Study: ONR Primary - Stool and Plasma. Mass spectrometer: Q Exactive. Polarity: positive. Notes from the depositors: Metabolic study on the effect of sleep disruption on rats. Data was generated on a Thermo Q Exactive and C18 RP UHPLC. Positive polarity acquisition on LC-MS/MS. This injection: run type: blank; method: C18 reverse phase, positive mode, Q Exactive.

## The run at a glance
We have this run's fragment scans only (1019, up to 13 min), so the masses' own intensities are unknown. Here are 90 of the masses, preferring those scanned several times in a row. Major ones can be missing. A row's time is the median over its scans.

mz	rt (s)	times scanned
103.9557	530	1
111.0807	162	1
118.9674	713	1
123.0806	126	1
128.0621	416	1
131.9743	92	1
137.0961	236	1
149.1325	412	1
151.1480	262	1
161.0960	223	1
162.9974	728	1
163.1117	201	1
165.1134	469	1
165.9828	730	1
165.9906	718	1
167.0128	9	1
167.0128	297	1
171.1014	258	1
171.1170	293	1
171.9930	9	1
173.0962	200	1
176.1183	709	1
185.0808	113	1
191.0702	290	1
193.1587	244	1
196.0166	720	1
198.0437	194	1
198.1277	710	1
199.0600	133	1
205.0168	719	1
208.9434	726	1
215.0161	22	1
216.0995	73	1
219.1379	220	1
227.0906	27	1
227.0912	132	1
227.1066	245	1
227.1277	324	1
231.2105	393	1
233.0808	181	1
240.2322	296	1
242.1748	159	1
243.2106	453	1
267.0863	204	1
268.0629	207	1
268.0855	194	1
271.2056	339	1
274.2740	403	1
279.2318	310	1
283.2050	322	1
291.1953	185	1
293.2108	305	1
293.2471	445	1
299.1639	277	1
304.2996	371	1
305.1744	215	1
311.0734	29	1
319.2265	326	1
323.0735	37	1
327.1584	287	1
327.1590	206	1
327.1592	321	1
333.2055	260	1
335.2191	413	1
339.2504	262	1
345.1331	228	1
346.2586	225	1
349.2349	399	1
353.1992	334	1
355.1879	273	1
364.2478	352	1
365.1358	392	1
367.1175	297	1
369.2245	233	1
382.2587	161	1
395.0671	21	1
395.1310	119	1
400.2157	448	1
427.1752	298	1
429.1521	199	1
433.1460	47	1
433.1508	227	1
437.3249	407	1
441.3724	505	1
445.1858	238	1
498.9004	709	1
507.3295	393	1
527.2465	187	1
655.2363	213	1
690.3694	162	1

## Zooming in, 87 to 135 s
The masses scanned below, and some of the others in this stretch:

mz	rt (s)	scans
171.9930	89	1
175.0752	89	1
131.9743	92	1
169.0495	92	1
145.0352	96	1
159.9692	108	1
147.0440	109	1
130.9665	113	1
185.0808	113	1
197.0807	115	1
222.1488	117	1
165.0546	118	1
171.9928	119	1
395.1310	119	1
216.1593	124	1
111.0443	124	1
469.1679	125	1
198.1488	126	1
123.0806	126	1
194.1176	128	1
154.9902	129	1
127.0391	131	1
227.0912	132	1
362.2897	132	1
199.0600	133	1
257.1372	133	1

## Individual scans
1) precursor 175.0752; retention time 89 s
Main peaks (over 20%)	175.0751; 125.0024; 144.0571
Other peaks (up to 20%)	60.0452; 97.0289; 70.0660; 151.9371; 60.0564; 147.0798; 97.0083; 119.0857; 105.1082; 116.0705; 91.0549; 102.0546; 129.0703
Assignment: Losses from the precursor: CO to 147.0798, CH2O2 to 129.0703, C6H6 to 97.0289. Low-mass fragments fit 129.0703 C10H9+, 119.0857 C9H11+, 97.0289 C5H5O2+, 91.0549 C7H7+. Possible markers: 91.0549 (benzyl or tropylium).

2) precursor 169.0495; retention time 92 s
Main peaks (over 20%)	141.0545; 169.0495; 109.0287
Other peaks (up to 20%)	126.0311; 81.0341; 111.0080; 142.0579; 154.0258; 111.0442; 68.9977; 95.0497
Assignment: C8H9O4+; most likely C8H8O4 as [M+H]+. No structure assigned. Estimated probability 0.84.
Peak assignments:
- 169.0495 = C8H9O4+ (precursor)
- 141.0545 = C7H9O3+ (CO lost)
- 126.0311 = C6H6O3+•
- 111.0080 = C5H3O3+ (C3H6O lost)
- 109.0287 = C6H5O2+ (C2H4O2 lost)
- 81.0341 = C5H5O+ (C3H4O3 lost)

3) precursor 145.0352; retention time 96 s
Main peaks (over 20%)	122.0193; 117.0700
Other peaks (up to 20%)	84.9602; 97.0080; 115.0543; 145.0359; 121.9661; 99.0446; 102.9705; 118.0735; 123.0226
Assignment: No confident match or formula.

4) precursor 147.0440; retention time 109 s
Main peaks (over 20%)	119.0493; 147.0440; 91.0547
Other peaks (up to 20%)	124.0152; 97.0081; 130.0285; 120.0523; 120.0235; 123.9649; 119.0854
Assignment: Ion formula C9H7O2+; adduct and structure open. Possibly formed in the source. Estimated probability 0.95.
Peak assignments:
- 147.0440 = C9H7O2+ (precursor)
- 119.0493 = C8H7O+ (CO lost)
- 91.0547 = C7H7+ (C2O2 lost)

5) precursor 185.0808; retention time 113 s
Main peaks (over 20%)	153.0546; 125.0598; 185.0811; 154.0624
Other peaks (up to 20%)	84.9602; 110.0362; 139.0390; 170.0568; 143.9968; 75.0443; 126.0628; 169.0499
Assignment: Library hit: 3,4,5-Trimethoxyphenol; C9H12O4; [M+H]+; COc1cc(O)cc(OC)c1OC.
Peak assignments:
- 185.0811 = C9H13O4+ (precursor)
- 154.0624 = C8H10O3+•
- 153.0546 = C8H9O3+ (CH4O lost)
- 139.0390 = C7H7O3+ (C2H6O lost)
- 125.0598 = C7H9O2+ (C2H4O2 lost)
- 75.0443 = C3H7O2+

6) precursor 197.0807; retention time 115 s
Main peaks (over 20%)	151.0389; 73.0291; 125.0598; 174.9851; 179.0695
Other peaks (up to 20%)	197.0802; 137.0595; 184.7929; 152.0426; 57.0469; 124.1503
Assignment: C10H13O4+; most likely C10H12O4 as [M+H]+. No structure assigned. Estimated probability 0.93.
Ranked candidates for C10H12O4 [M+H]+:
- 0.19 beta-Hydroxypropiovanillone, COc1cc(C(=O)CCO)ccc1O
- 0.81 none of these
Peak assignments:
- 197.0802 = C10H13O4+ (precursor)
- 151.0389 = C8H7O3+ (C2H6O lost)
- 137.0595 = C8H9O2+ (C2H4O2 lost)
- 125.0598 = C7H9O2+ (C3H4O2 lost)
- 73.0291 = C3H5O2+

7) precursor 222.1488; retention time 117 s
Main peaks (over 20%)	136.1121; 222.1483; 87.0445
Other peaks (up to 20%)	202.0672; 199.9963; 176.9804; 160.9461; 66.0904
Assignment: Ion formula C13H20NO2+; adduct and structure open. Estimated probability 0.99.
Peak assignments:
- 222.1483 = C13H20NO2+ (precursor)
- 136.1121 = C9H14N+ (C4H6O2 lost)
- 87.0445 = C4H7O2+

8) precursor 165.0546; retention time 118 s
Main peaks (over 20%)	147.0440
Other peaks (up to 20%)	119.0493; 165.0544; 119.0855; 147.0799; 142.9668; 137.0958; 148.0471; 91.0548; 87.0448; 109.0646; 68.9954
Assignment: Ion formula C9H9O3+; adduct and structure open. Estimated probability 1.00.
Peak assignments:
- 165.0544 = C9H9O3+ (precursor)
- 147.0440 = C9H7O2+ (H2O lost)
- 119.0493 = C8H7O+ (CH2O2 lost)
- 109.0646 = C7H9O+ (C2O2 lost)
- 91.0548 = C7H7+ (C2H2O3 lost)

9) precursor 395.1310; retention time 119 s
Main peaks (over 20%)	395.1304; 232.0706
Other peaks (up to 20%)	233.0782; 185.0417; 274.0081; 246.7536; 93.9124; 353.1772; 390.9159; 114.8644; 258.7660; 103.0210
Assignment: [M+Na]+ of C17H24O9; a weak lead is Syringin, COc1cc(C=CCO)cc(OC)c1OC1OC(CO)C(O)C(O)C1O or something close to it. Estimated probability 0.66.
Ranked candidates for C17H24O9 [M+Na]+:
- 0.37 Syringin, COc1cc(C=CCO)cc(OC)c1OC1OC(CO)C(O)C(O)C1O
- 0.05 COc1cc(C=CCO)c(OC)c(OC2OC(CO)C(O)C(O)C2O)c1
- 0.04 COc1cc(C=CCO)cc(CO)c1OC1OC(CO)C(O)C(O)C1O
- 0.03 COc1ccc(C=CCO)c(OC)c1OC1OC(CO)C(O)C(O)C1O
- 0.51 none of these
Peak assignments:
- 395.1304 = C17H24NaO9+ (precursor)
- 233.0782 = C11H14NaO4+
- 232.0706 = C11H13NaO4+•
- 185.0417 = C6H10NaO5+

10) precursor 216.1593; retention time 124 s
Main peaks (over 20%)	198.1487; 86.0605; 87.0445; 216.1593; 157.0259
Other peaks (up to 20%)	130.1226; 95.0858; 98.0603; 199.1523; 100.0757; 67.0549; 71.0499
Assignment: C11H22NO3+; most likely C11H21NO3 as [M+H]+. No structure assigned. Estimated probability 0.93. Likely class: Carboxylic acids and derivatives.
Peak assignments:
- 216.1593 = C11H22NO3+ (precursor)
- 198.1487 = C11H20NO2+ (H2O lost)
- 130.1226 = C7H16NO+ (C4H6O2 lost)
- 98.0603 = C5H8NO+
- 95.0858 = C7H11+
- 87.0445 = C4H7O2+
- 86.0605 = C4H8NO+

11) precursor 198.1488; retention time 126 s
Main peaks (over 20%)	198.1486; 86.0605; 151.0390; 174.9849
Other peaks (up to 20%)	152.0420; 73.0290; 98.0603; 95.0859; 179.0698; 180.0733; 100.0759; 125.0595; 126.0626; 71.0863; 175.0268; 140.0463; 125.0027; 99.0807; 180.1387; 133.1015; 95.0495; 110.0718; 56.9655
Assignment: Ion formula C11H20NO2+; adduct and structure open. Estimated probability 0.95.
Ranked candidates for C11H21NO3 [M+H-H2O]+:
- 0.12 GABA-C7:0, CCCCCCC(=O)NCCCC(=O)O (in silico)
- 0.88 none of these
Peak assignments:
- 198.1486 = C11H20NO2+ (precursor)
- 125.0595 = C7H9O2+ (C4H11N lost)
- 100.0759 = C5H10NO+ (C6H10O lost)
- 98.0603 = C5H8NO+
- 95.0859 = C7H11+
- 86.0605 = C4H8NO+
- 73.0290 = C3H5O2+
- 71.0863 = C5H11+

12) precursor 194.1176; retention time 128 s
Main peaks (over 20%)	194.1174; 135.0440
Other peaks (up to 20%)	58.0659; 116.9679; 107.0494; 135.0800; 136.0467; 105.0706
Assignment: [M]+ of C11H16NO2; best candidate, uncertain: (4-carboxyphenyl)methyl-trimethylazanium, C[N+](C)(C)Cc1ccc(C(=O)O)cc1. Estimated probability 0.57.
Ranked candidates for C11H16NO2 [M]+:
- 0.57 (4-carboxyphenyl)methyl-trimethylazanium, C[N+](C)(C)Cc1ccc(C(=O)O)cc1
- 0.06 (3-carboxyphenyl)methyl-trimethylazanium, C[N+](C)(C)Cc1cccc(C(=O)O)c1
- 0.37 none of these
Peak assignments:
- 194.1174 = C11H16NO2+ (precursor)
- 135.0800 = C9H11O+ (C2H5NO lost)
- 135.0440 = C8H7O2+ (C3H9N lost)
- 107.0494 = C7H7O+ (C4H9NO lost)
- 58.0659 = C3H8N+

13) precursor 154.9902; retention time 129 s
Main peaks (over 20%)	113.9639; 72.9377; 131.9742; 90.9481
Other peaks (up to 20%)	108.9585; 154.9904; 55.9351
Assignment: Likely inorganic or metal-containing ion. Estimated probability 0.80.

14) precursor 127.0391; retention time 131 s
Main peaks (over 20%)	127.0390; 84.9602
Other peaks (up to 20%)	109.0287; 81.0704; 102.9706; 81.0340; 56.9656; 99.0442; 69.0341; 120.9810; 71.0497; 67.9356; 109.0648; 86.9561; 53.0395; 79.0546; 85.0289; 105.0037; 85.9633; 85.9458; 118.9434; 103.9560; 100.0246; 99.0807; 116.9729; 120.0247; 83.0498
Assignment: Ion formula C6H7O3+; adduct and structure open.

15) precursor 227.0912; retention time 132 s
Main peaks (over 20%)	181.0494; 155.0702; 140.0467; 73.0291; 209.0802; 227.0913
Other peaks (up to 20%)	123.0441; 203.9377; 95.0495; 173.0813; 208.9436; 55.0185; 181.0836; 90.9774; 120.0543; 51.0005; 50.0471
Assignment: [M+H]+ of C11H14O5, probably COc1cc(C(=O)CCO)cc(OC)c1O. Estimated probability 0.73.
Ranked candidates for C11H14O5 [M+H]+:
- 0.73 COc1cc(C(=O)CCO)cc(OC)c1O
- 0.27 none of these
Peak assignments:
- 227.0913 = C11H15O5+ (precursor)
- 181.0494 = C9H9O4+ (C2H6O lost)
- 173.0813 = C8H13O4+ (C3H2O lost)
- 155.0702 = C8H11O3+ (*c1cc(OC)c(O)c(OC)c1)
- 140.0467 = C7H8O3+•
- 123.0441 = C7H7O2+
- 95.0495 = C6H7O+
- 73.0291 = C3H5O2+
- 55.0185 = C3H3O+

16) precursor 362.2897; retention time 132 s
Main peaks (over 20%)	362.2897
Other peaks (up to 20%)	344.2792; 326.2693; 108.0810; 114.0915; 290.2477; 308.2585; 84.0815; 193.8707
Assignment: C19H40NO5+; most likely C19H39NO5 as [M+H]+. No structure assigned. Estimated probability 0.96.
Peak assignments:
- 362.2897 = C19H40NO5+ (precursor)
- 344.2792 = C19H38NO4+ (H2O lost)
- 326.2693 = C19H36NO3+ (2 H2O lost)
- 308.2585 = C19H34NO2+ (3 H2O lost)
- 290.2477 = C19H32NO+
- 114.0915 = C6H12NO+
- 108.0810 = C7H10N+
- 84.0815 = C5H10N+

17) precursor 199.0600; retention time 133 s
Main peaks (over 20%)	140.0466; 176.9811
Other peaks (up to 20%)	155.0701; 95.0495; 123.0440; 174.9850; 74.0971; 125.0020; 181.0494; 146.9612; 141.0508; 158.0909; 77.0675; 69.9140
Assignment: [M+H]+ of C9H10O5, probably Syringic acid, COc1cc(C(=O)O)cc(OC)c1O. Estimated probability 0.79.
Ranked candidates for C9H10O5 [M+H]+:
- 0.79 Syringic acid, COc1cc(C(=O)O)cc(OC)c1O
- 0.21 none of these
Peak assignments:
- 181.0494 = C9H9O4+ (H2O lost)
- 155.0701 = C8H11O3+ (CO2 lost)
- 140.0466 = C7H8O3+•
- 123.0440 = C7H7O2+ (C2H4O3 lost)
- 95.0495 = C6H7O+

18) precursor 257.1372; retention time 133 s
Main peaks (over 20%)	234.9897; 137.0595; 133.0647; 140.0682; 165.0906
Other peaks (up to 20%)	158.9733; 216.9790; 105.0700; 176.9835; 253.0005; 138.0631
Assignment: Low-mass fragments fit 105.0700 C8H9+.

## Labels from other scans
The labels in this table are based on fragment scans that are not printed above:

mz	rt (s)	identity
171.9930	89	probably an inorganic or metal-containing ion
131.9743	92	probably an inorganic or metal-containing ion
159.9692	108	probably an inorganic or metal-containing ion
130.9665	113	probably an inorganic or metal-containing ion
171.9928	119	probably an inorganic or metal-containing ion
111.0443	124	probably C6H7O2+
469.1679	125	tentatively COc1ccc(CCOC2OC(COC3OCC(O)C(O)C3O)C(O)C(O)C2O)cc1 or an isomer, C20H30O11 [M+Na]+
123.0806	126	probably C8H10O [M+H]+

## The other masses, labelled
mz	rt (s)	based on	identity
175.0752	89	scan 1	unassigned
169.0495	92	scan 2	probably C8H8O4 [M+H]+
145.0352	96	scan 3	unassigned
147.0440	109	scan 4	probably C9H7O2+
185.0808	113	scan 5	putatively 3,4,5-Trimethoxyphenol, C9H12O4 [M+H]+
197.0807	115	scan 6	probably C10H12O4 [M+H]+
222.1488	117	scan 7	C13H20NO2+
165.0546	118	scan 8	C9H9O3+
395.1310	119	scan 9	tentatively Syringin or an isomer, C17H24O9 [M+Na]+
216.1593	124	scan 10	probably C11H21NO3 [M+H]+
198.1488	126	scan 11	C11H20NO2+
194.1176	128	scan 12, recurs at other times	tentatively (4-carboxyphenyl)methyl-trimethylazanium, C11H16NO2 [M]+, usually a lab contaminant (perhaps background, or a peak's tail)
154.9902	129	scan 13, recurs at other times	probably an inorganic or metal-containing ion (perhaps background, or a peak's tail)
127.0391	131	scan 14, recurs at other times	probably C6H7O3+ (perhaps background, or a peak's tail)
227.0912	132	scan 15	likely COc1cc(C(=O)CCO)cc(OC)c1O, C11H14O5 [M+H]+
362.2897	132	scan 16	probably C19H39NO5 [M+H]+
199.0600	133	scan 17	likely Syringic acid, C9H10O5 [M+H]+
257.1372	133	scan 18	unassigned